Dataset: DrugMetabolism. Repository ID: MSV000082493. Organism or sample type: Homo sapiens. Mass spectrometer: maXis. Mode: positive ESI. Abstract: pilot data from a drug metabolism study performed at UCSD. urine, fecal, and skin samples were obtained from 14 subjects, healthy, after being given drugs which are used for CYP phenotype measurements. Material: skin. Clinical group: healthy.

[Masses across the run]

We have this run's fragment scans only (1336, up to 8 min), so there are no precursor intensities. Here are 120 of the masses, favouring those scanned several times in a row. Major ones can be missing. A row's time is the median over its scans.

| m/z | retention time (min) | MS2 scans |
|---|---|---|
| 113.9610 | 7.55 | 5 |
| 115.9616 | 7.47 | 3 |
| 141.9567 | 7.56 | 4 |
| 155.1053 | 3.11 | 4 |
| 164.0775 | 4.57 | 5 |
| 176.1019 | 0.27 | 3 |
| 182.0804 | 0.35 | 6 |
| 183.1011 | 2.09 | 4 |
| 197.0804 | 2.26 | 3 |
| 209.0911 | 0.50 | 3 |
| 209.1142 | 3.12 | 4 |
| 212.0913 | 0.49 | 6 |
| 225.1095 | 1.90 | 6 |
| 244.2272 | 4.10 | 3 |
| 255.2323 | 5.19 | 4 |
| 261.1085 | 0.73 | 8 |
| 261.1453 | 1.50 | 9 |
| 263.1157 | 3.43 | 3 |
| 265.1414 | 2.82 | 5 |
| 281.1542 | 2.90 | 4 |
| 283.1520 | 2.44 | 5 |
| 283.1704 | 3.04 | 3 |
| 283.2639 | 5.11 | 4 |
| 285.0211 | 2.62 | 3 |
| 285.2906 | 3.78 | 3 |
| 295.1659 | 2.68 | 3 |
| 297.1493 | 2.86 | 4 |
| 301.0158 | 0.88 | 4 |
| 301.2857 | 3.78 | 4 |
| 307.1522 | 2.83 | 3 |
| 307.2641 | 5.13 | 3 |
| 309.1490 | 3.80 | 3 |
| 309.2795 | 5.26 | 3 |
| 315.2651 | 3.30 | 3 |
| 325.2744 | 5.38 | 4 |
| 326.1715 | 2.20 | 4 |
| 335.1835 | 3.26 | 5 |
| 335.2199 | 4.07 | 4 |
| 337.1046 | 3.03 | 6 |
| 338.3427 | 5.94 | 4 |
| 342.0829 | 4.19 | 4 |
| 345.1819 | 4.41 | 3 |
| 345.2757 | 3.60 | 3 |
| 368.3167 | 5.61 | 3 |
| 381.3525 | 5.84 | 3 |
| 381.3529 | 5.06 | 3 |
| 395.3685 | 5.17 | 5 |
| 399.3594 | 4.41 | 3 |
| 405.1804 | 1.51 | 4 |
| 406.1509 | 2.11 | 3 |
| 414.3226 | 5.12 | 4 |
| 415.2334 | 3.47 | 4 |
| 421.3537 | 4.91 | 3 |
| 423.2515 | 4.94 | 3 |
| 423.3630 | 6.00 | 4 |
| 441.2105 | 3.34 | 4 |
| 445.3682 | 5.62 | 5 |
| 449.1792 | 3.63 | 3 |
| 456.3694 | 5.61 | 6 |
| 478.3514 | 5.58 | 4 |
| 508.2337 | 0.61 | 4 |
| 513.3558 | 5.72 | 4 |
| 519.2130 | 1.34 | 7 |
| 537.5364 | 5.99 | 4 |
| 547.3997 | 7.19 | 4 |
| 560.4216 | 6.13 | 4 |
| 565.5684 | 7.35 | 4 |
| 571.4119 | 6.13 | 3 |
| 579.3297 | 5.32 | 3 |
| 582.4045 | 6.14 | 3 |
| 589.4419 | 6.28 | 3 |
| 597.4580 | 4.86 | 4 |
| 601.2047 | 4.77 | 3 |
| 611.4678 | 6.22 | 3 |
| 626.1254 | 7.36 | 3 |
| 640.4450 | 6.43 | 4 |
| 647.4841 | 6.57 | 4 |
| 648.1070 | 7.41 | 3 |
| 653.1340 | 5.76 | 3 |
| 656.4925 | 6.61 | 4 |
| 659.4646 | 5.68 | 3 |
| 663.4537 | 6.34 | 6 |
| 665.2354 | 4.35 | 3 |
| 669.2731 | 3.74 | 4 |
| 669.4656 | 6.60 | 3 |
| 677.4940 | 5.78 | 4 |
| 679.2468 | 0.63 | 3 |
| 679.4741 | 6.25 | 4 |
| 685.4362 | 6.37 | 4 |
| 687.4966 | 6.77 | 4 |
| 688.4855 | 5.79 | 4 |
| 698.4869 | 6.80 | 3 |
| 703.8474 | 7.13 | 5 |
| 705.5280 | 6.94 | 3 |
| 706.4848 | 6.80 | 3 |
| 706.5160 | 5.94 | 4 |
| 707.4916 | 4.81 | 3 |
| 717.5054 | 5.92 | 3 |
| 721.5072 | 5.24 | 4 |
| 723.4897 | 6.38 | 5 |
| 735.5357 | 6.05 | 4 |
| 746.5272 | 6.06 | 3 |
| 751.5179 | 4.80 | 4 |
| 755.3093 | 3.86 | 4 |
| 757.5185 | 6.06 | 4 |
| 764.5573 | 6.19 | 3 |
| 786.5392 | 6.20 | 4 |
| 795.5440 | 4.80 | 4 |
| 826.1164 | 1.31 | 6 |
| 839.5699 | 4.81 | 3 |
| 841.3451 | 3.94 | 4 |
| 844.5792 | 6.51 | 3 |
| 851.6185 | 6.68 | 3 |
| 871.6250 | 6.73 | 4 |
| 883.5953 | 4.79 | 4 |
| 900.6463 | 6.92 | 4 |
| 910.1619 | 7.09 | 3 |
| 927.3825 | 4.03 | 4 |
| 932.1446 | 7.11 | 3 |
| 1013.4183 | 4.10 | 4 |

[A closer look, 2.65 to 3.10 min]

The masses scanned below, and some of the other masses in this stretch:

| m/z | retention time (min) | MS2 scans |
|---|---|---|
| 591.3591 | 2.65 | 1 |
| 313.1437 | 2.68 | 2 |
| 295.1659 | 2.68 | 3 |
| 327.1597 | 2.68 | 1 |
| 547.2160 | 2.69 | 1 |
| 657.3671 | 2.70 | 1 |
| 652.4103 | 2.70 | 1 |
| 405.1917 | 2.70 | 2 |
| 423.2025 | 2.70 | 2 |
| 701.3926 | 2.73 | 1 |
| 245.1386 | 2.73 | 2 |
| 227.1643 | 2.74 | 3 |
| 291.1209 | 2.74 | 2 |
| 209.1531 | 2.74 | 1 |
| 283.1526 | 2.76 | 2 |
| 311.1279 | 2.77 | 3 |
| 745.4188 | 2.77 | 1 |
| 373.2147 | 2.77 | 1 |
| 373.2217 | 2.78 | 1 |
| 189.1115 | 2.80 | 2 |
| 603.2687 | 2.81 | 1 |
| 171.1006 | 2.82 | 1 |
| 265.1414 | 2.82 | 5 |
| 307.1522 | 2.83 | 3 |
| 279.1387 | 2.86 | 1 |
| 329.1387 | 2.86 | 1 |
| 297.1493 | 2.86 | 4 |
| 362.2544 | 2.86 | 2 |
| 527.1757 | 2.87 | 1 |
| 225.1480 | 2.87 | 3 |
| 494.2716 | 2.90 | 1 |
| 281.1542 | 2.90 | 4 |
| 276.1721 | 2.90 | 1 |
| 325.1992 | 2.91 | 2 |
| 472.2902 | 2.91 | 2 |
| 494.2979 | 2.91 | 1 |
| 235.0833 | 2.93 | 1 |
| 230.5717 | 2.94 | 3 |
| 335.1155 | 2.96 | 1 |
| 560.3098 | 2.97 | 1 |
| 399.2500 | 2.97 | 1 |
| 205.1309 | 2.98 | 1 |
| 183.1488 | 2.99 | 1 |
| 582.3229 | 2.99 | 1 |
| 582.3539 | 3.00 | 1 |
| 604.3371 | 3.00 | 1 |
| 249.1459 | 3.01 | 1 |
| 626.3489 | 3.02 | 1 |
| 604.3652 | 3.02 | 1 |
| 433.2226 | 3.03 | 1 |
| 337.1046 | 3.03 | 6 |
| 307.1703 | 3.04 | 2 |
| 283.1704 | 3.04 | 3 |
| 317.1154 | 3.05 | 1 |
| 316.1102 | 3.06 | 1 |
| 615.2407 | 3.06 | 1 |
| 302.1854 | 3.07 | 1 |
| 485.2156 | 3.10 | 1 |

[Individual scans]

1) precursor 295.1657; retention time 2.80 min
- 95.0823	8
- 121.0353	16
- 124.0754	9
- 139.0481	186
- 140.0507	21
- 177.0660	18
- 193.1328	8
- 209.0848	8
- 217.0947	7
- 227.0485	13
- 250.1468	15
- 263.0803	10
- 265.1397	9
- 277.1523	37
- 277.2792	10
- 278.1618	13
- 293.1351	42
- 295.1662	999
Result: C15H23N2O4+; most likely C15H22N2O4 as [M+H]+. No structure assigned.
Peak formulas, by exact mass: 124.0754 C7H10NO+ (loss of C8H13NO3); 139.0481 C6H7N2O2+ (loss of C9H16O2); 177.0660 C9H9N2O2+ (loss of C6H14O2); 193.1328 C11H17N2O+ (loss of C4H6O3); 217.0947 C12H13N2O2+; 277.1523 C15H21N2O3+ (loss of H2O); 295.1662 precursor

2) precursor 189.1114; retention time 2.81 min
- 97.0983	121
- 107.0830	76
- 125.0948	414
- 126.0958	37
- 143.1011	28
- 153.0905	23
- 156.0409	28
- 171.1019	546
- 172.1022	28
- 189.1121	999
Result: Neutral formula C9H16O4 ([M+H]+); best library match Azelaic acid, SMILES C(CCCCCC(=O)O)CC(=O)O.
Peak formulas, by exact mass: 125.0948 C8H13O+ (loss of CH2O2 + H2O); 153.0905 C9H13O2+ (loss of 2 H2O); 171.1019 C9H15O3+ (loss of H2O); 189.1121 precursor

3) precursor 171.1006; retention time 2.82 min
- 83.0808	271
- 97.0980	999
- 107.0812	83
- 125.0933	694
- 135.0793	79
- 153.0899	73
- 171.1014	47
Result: Elutes with scan 2, and together they fit one molecule, C9H16O4, as [M+H]+ there and [M+H-H2O]+ here. The ion is then C9H15O3+.

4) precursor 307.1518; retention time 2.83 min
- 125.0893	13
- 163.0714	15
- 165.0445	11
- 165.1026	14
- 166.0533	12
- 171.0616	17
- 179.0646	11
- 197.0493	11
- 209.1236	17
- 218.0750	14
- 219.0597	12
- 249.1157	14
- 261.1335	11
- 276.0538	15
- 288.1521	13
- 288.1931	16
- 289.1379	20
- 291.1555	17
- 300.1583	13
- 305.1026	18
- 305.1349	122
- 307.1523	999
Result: Tentative composition C15H24NaO5+. A better scan would help confirm this.

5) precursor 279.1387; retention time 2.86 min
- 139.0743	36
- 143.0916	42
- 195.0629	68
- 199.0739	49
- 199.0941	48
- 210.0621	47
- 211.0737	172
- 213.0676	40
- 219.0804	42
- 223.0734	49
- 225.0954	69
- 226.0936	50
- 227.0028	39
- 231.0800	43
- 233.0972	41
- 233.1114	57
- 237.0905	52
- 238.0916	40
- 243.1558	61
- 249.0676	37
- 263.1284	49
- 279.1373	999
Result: Tentative composition C19H19O2+. A better scan would help confirm this.

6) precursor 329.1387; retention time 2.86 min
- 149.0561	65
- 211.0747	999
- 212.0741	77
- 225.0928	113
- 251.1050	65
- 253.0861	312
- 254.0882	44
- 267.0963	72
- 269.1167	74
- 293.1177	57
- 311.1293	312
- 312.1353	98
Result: Tentatively O=C1CCc2ccc(O)c(c2)-c2cc(ccc2O)CC(O)C(O)C1 or a related isomer (C19H20O5, [M+H]+).
Structure candidates for C19H20O5 [M+H]+, most likely first: O=C1CCc2ccc(O)c(c2)-c2cc(ccc2O)CC(O)C(O)C1: 34%; Casuarinondiol, O=C1CCC(O)Cc2ccc(O)c(c2)-c2cc(ccc2O)CC1O: 5%; something else: 61%
Peak formulas, by exact mass: 211.0747 C14H11O2+ (loss of C5H10O3); 251.1050 C17H15O2+ (loss of C2H6O3); 253.0861 C16H13O3+ (loss of C3H8O2); 269.1167 C17H17O3+ (loss of C2H4O2); 293.1177 C19H17O3+ (loss of 2 H2O); 311.1293 C19H19O4+ (loss of H2O)

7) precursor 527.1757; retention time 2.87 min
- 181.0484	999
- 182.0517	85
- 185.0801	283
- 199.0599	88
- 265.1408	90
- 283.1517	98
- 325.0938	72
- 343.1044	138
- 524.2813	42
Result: Tentatively COc1cc(C(=O)OCC2OC(Oc3cc(OC)c(OC)c(OC)c3)C(O)C(O)C2O)cc(OC)c1O or a related isomer (C24H30O13, [M+H]+).
Structure candidates for C24H30O13 [M+H]+, most likely first: COc1cc(C(=O)OCC2OC(Oc3cc(OC)c(OC)c(OC)c3)C(O)C(O)C2O)cc(OC)c1O: 12%; COc1cc(OC)c(OC2OC(COC(=O)c3cc(OC)c(O)c(OC)c3)C(O)C(O)C2O)c(OC)c1 (in silico): 4%; something else: 84%
Peak formulas, by exact mass: 181.0484 C9H9O4+; 185.0801 C9H13O4+; 199.0599 C9H11O5+; 265.1408 C15H21O4+; 283.1517 C15H23O5+; 325.0938 C15H17O8+; 343.1044 C15H19O9+ (loss of C9H12O4)

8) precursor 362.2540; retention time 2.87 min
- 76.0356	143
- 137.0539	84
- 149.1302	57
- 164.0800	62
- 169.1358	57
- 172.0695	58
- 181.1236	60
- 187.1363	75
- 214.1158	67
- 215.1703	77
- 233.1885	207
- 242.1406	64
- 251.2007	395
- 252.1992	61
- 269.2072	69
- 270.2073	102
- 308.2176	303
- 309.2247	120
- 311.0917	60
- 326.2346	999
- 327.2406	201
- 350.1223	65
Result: C18H36NO6+; most likely C18H35NO6 as [M+H]+. No structure assigned. A better scan would help confirm this.
Structure candidates for C18H35NO6 [M+H]+, most likely first: O=C(O)CNC(=O)CCCCCCCC(O)C(O)CCCCCCO (in silico): 15%; something else: 85%
Peak formulas, by exact mass: 149.1302 C11H17+; 233.1885 C16H25O+; 251.2007 C16H27O2+; 269.2072 C16H29O3+ (loss of C2H7NO3); 270.2073 C15H28NO3+ (loss of C3H8O3); 309.2247 C15H33O6+ (loss of C3H3N); 326.2346 C18H32NO4+ (loss of 2 H2O)

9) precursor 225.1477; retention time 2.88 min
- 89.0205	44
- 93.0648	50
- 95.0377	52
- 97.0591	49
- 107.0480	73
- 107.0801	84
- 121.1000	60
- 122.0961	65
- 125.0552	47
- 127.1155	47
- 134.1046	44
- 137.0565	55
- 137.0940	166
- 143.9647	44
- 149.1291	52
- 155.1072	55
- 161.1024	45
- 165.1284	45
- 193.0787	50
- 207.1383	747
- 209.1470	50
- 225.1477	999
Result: Tentative composition C13H21O3+.
Peak formulas, by exact mass: 107.0480 C7H7O+ (loss of C6H14O2); 121.1000 C9H13+ (loss of C4H8O3); 137.0940 C9H13O+ (loss of C4H8O2); 155.1072 C9H15O2+ (loss of C4H6O); 165.1284 C11H17O+ (loss of C2H4O2); 207.1383 C13H19O2+ (loss of H2O); 225.1477 precursor

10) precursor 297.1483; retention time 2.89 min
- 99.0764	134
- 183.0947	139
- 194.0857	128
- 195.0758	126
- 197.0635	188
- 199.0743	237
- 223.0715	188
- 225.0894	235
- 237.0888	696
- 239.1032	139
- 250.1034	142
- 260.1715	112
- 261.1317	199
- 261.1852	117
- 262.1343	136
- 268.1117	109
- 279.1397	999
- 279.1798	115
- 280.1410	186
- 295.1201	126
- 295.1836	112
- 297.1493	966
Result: C19H21O3+; most likely C19H20O3 as [M+H]+. No structure assigned.

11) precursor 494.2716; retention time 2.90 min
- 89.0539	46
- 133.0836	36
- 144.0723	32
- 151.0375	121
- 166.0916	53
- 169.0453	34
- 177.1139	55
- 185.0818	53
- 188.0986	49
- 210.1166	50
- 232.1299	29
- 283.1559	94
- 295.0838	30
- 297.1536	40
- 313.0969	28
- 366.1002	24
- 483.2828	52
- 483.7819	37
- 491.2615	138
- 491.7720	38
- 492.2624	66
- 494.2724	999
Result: Tentative composition C26H40NO8+. Another ion of the same compound would help confirm this.

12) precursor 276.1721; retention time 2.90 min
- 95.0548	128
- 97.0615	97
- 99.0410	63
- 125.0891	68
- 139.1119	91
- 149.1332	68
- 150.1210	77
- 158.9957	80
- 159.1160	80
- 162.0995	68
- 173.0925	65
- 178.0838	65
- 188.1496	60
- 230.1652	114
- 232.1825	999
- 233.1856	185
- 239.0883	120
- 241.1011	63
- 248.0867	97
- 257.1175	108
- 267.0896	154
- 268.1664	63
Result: The ion is C15H22N3O2+. A better scan would help confirm this.

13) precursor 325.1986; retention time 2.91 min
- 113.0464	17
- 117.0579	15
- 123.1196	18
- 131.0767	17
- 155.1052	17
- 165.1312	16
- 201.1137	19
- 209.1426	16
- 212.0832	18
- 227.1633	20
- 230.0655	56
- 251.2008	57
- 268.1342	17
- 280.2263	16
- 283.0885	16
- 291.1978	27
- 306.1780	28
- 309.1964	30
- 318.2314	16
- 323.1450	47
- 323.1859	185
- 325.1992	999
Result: Tentative composition C16H30NaO5+. A better scan would help confirm this.

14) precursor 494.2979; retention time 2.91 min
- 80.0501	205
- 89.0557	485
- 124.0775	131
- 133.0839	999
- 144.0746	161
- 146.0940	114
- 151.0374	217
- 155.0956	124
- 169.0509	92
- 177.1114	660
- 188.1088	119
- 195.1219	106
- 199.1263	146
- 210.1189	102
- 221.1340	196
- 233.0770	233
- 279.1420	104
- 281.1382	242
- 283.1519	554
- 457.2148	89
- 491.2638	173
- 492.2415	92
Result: Fragments with one fitting formula: 144.0746 C5H10N3O2+, 80.0501 C5H6N+.

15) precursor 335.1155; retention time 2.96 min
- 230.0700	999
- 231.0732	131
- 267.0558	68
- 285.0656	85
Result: Formula candidates: C15H19N4O3S+, score 0.12.

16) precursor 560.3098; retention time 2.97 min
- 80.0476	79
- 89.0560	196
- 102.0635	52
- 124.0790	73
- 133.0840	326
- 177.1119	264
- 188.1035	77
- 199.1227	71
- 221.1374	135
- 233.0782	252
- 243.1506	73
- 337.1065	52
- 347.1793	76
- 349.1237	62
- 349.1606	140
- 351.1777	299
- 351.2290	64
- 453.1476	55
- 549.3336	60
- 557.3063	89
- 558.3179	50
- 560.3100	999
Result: Tentative composition C27H46NO11+. Another ion of the same compound would help confirm this.
Peak formulas, by exact mass: 133.0840 C6H13O3+; 177.1119 C8H17O4+; 221.1374 C10H21O5+; 233.0782 C13H13O4+; 351.1777 C19H27O6+; 351.2290 C24H31O2+; 560.3100 precursor

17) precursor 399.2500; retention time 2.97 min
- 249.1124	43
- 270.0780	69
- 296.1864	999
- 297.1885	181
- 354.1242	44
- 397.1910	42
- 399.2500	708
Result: No confident match or formula.

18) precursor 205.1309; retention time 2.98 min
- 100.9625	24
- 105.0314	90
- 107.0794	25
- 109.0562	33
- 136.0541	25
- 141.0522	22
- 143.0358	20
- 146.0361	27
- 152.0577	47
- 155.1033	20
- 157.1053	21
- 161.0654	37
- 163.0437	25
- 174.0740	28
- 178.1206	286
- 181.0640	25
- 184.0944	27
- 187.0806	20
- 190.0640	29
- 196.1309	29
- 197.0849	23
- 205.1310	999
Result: The ion is C10H18N2NaO+. A better scan would help confirm this.
Peak formulas, by exact mass: 178.1206 C9H17NNaO+ (loss of HCN); 205.1310 precursor

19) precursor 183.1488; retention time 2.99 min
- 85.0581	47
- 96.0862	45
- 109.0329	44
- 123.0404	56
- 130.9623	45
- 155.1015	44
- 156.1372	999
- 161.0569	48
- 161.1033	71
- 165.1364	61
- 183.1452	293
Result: C10H19N2O+; most likely C10H18N2O as [M+H]+. No structure assigned.
Peak formulas, by exact mass: 156.1372 C9H18NO+ (loss of HCN); 165.1364 C10H17N2+ (loss of H2O)

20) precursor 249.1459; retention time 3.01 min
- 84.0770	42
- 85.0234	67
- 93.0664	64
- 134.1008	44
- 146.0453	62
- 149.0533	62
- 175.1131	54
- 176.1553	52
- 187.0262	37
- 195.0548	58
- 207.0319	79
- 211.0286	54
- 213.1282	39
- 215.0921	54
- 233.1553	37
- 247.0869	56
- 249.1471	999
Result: Tentative composition C13H22NaO3+. Another ion of the same compound would help confirm this.

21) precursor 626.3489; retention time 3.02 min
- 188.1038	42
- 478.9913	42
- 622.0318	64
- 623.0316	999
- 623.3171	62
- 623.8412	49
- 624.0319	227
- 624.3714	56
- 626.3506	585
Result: Tentative composition C32H52NO11+. A better scan would help confirm this. Much of the strong signal is not assigned to this ion.

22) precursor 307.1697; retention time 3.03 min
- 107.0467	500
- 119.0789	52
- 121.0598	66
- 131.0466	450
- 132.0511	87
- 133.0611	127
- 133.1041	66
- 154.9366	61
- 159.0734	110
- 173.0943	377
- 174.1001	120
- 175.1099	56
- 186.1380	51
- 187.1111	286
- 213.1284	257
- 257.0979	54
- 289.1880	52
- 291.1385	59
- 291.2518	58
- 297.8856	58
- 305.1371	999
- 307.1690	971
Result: The ion is C21H23O2+. A better scan would help confirm this. Much of the strong signal is not assigned to this ion.

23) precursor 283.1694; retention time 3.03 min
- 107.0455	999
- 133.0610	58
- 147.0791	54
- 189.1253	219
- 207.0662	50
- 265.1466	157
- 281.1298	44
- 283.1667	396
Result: Tentative composition C19H23O2+. A better scan would help confirm this. Much of the strong signal is not assigned to this ion.

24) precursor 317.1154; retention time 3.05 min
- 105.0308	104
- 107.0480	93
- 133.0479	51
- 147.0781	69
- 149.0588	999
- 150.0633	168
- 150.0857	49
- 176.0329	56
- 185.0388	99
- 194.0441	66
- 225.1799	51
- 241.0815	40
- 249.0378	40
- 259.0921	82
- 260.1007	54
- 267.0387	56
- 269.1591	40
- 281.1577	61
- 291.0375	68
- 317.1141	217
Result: C19H18NaO3+; most likely C19H18O3 as [M+Na]+. No structure assigned. Another ion of the same compound would help confirm this.
Peak formulas, by exact mass: 105.0308 C5H6NaO+; 107.0480 C7H7O+; 149.0588 C9H9O2+ (loss of C10H9NaO); 241.0815 C13H14NaO3+ (loss of C6H4); 317.1141 precursor

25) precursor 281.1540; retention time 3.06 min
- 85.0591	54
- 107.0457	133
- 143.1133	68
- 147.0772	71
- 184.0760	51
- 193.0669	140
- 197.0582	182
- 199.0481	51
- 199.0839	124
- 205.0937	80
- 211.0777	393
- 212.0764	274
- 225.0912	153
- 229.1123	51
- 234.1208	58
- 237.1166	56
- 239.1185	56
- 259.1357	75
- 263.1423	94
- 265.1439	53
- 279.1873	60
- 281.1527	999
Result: Tentative composition C19H21O2+. A better scan would help confirm this.

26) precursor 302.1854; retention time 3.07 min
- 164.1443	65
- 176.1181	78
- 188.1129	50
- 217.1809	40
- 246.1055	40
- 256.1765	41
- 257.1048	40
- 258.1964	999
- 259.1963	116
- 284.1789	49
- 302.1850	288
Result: Mass differences fit CO2 to 258.1964. Formula candidates: C17H24N3O2+, score 0.61; C15H29NO3P+, score 0.11. The first would be C17H23N3O2 as [M+H]+. Assuming C17H24N3O2+: peaks explained: 258.1964 C16H24N3+, 176.1181 C10H14N3+, 164.1443 C11H18N+.

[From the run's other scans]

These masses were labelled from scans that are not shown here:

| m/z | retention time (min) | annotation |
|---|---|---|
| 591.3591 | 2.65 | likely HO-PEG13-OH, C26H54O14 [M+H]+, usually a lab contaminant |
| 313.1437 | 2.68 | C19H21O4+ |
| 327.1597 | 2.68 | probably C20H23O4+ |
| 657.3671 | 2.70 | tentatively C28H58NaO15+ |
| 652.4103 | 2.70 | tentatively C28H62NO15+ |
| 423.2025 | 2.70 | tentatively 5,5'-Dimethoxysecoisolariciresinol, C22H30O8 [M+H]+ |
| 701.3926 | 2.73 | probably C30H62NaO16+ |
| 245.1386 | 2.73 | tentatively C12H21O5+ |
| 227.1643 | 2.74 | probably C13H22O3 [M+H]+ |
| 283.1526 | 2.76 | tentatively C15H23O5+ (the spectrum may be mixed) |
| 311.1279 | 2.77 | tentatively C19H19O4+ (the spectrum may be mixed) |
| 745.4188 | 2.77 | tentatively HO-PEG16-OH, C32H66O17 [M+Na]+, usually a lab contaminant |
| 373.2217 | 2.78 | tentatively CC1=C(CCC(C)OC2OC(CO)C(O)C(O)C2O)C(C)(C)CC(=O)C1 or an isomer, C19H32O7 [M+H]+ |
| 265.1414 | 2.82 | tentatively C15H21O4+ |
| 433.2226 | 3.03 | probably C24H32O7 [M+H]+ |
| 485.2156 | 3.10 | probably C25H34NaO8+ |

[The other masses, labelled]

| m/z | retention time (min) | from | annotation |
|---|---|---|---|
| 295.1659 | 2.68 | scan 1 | probably C15H22N2O4 [M+H]+ |
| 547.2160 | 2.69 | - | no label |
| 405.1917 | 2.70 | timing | probably [M+H-H2O]+ of the molecule that gives 423.2025 (tentatively 5,5'-Dimethoxysecoisolariciresinol) |
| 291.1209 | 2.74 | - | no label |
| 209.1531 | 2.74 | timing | probably [M+H-H2O]+ of the molecule that gives 227.1643 (C13H22O3) |
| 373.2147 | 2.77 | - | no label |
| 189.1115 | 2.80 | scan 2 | putatively Azelaic acid, C9H16O4 [M+H]+ |
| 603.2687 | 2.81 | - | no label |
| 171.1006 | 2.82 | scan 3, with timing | probably [M+H-H2O]+ of the molecule that gives 189.1115 (putatively Azelaic acid) |
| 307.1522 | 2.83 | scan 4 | tentatively C15H24NaO5+ |
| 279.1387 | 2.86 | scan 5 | tentatively C19H19O2+ |
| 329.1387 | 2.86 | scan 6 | tentatively O=C1CCc2ccc(O)c(c2)-c2cc(ccc2O)CC(O)C(O)C1 or an isomer, C19H20O5 [M+H]+ |
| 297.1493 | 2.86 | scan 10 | probably C19H20O3 [M+H]+ |
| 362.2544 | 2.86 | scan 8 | probably C18H35NO6 [M+H]+ |
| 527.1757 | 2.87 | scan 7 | tentatively COc1cc(C(=O)OCC2OC(Oc3cc(OC)c(OC)c(OC)c3)C(O)C(O)C2O)cc(OC)c1O or an isomer, C24H30O13 [M+H]+ |
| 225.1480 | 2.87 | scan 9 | tentatively C13H21O3+ |
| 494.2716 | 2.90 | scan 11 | tentatively C26H40NO8+ |
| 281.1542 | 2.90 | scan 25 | tentatively C19H21O2+ |
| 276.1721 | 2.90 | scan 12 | probably C15H22N3O2+ |
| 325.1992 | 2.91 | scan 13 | tentatively C16H30NaO5+ |
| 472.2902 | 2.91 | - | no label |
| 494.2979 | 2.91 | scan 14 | no label |
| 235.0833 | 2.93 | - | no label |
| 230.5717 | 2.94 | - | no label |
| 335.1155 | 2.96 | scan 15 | no label |
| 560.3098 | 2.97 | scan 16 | tentatively C27H46NO11+ |
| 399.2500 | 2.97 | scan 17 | no label |
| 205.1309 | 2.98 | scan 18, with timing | probably [M+Na]+ of the molecule that gives 183.1488 (C10H18N2O) |
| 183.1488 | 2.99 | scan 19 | probably C10H18N2O [M+H]+ |
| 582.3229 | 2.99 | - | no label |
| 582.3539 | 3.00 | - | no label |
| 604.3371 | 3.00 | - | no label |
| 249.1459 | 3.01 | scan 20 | tentatively C13H22NaO3+ |
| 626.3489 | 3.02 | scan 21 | tentatively C32H52NO11+ (the spectrum may be mixed) |
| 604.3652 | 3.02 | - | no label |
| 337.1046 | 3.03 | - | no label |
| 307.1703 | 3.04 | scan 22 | probably C21H23O2+ (the spectrum may be mixed) |
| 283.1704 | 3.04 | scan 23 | tentatively C19H23O2+ (the spectrum may be mixed) |
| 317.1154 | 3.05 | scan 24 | probably C19H18O3 [M+Na]+ |
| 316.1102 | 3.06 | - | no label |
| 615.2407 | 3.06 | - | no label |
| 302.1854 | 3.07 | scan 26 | no label |

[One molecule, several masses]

- At 2.70 min, 2 masses probably come from one molecule, tentatively 5,5'-Dimethoxysecoisolariciresinol (C22H30O8): 423.2025 [M+H]+ and 405.1917 [M+H-H2O]+.
- At 2.74 min, 2 masses probably come from one molecule, C13H22O3: 227.1643 [M+H]+ and 209.1531 [M+H-H2O]+.
- At 2.80 min, 2 masses probably come from one molecule, putatively Azelaic acid (C9H16O4): 189.1115 [M+H]+ and 171.1006 [M+H-H2O]+.
- At 2.99 min, 2 masses probably come from one molecule, C10H18N2O: 183.1488 [M+H]+ and 205.1309 [M+Na]+.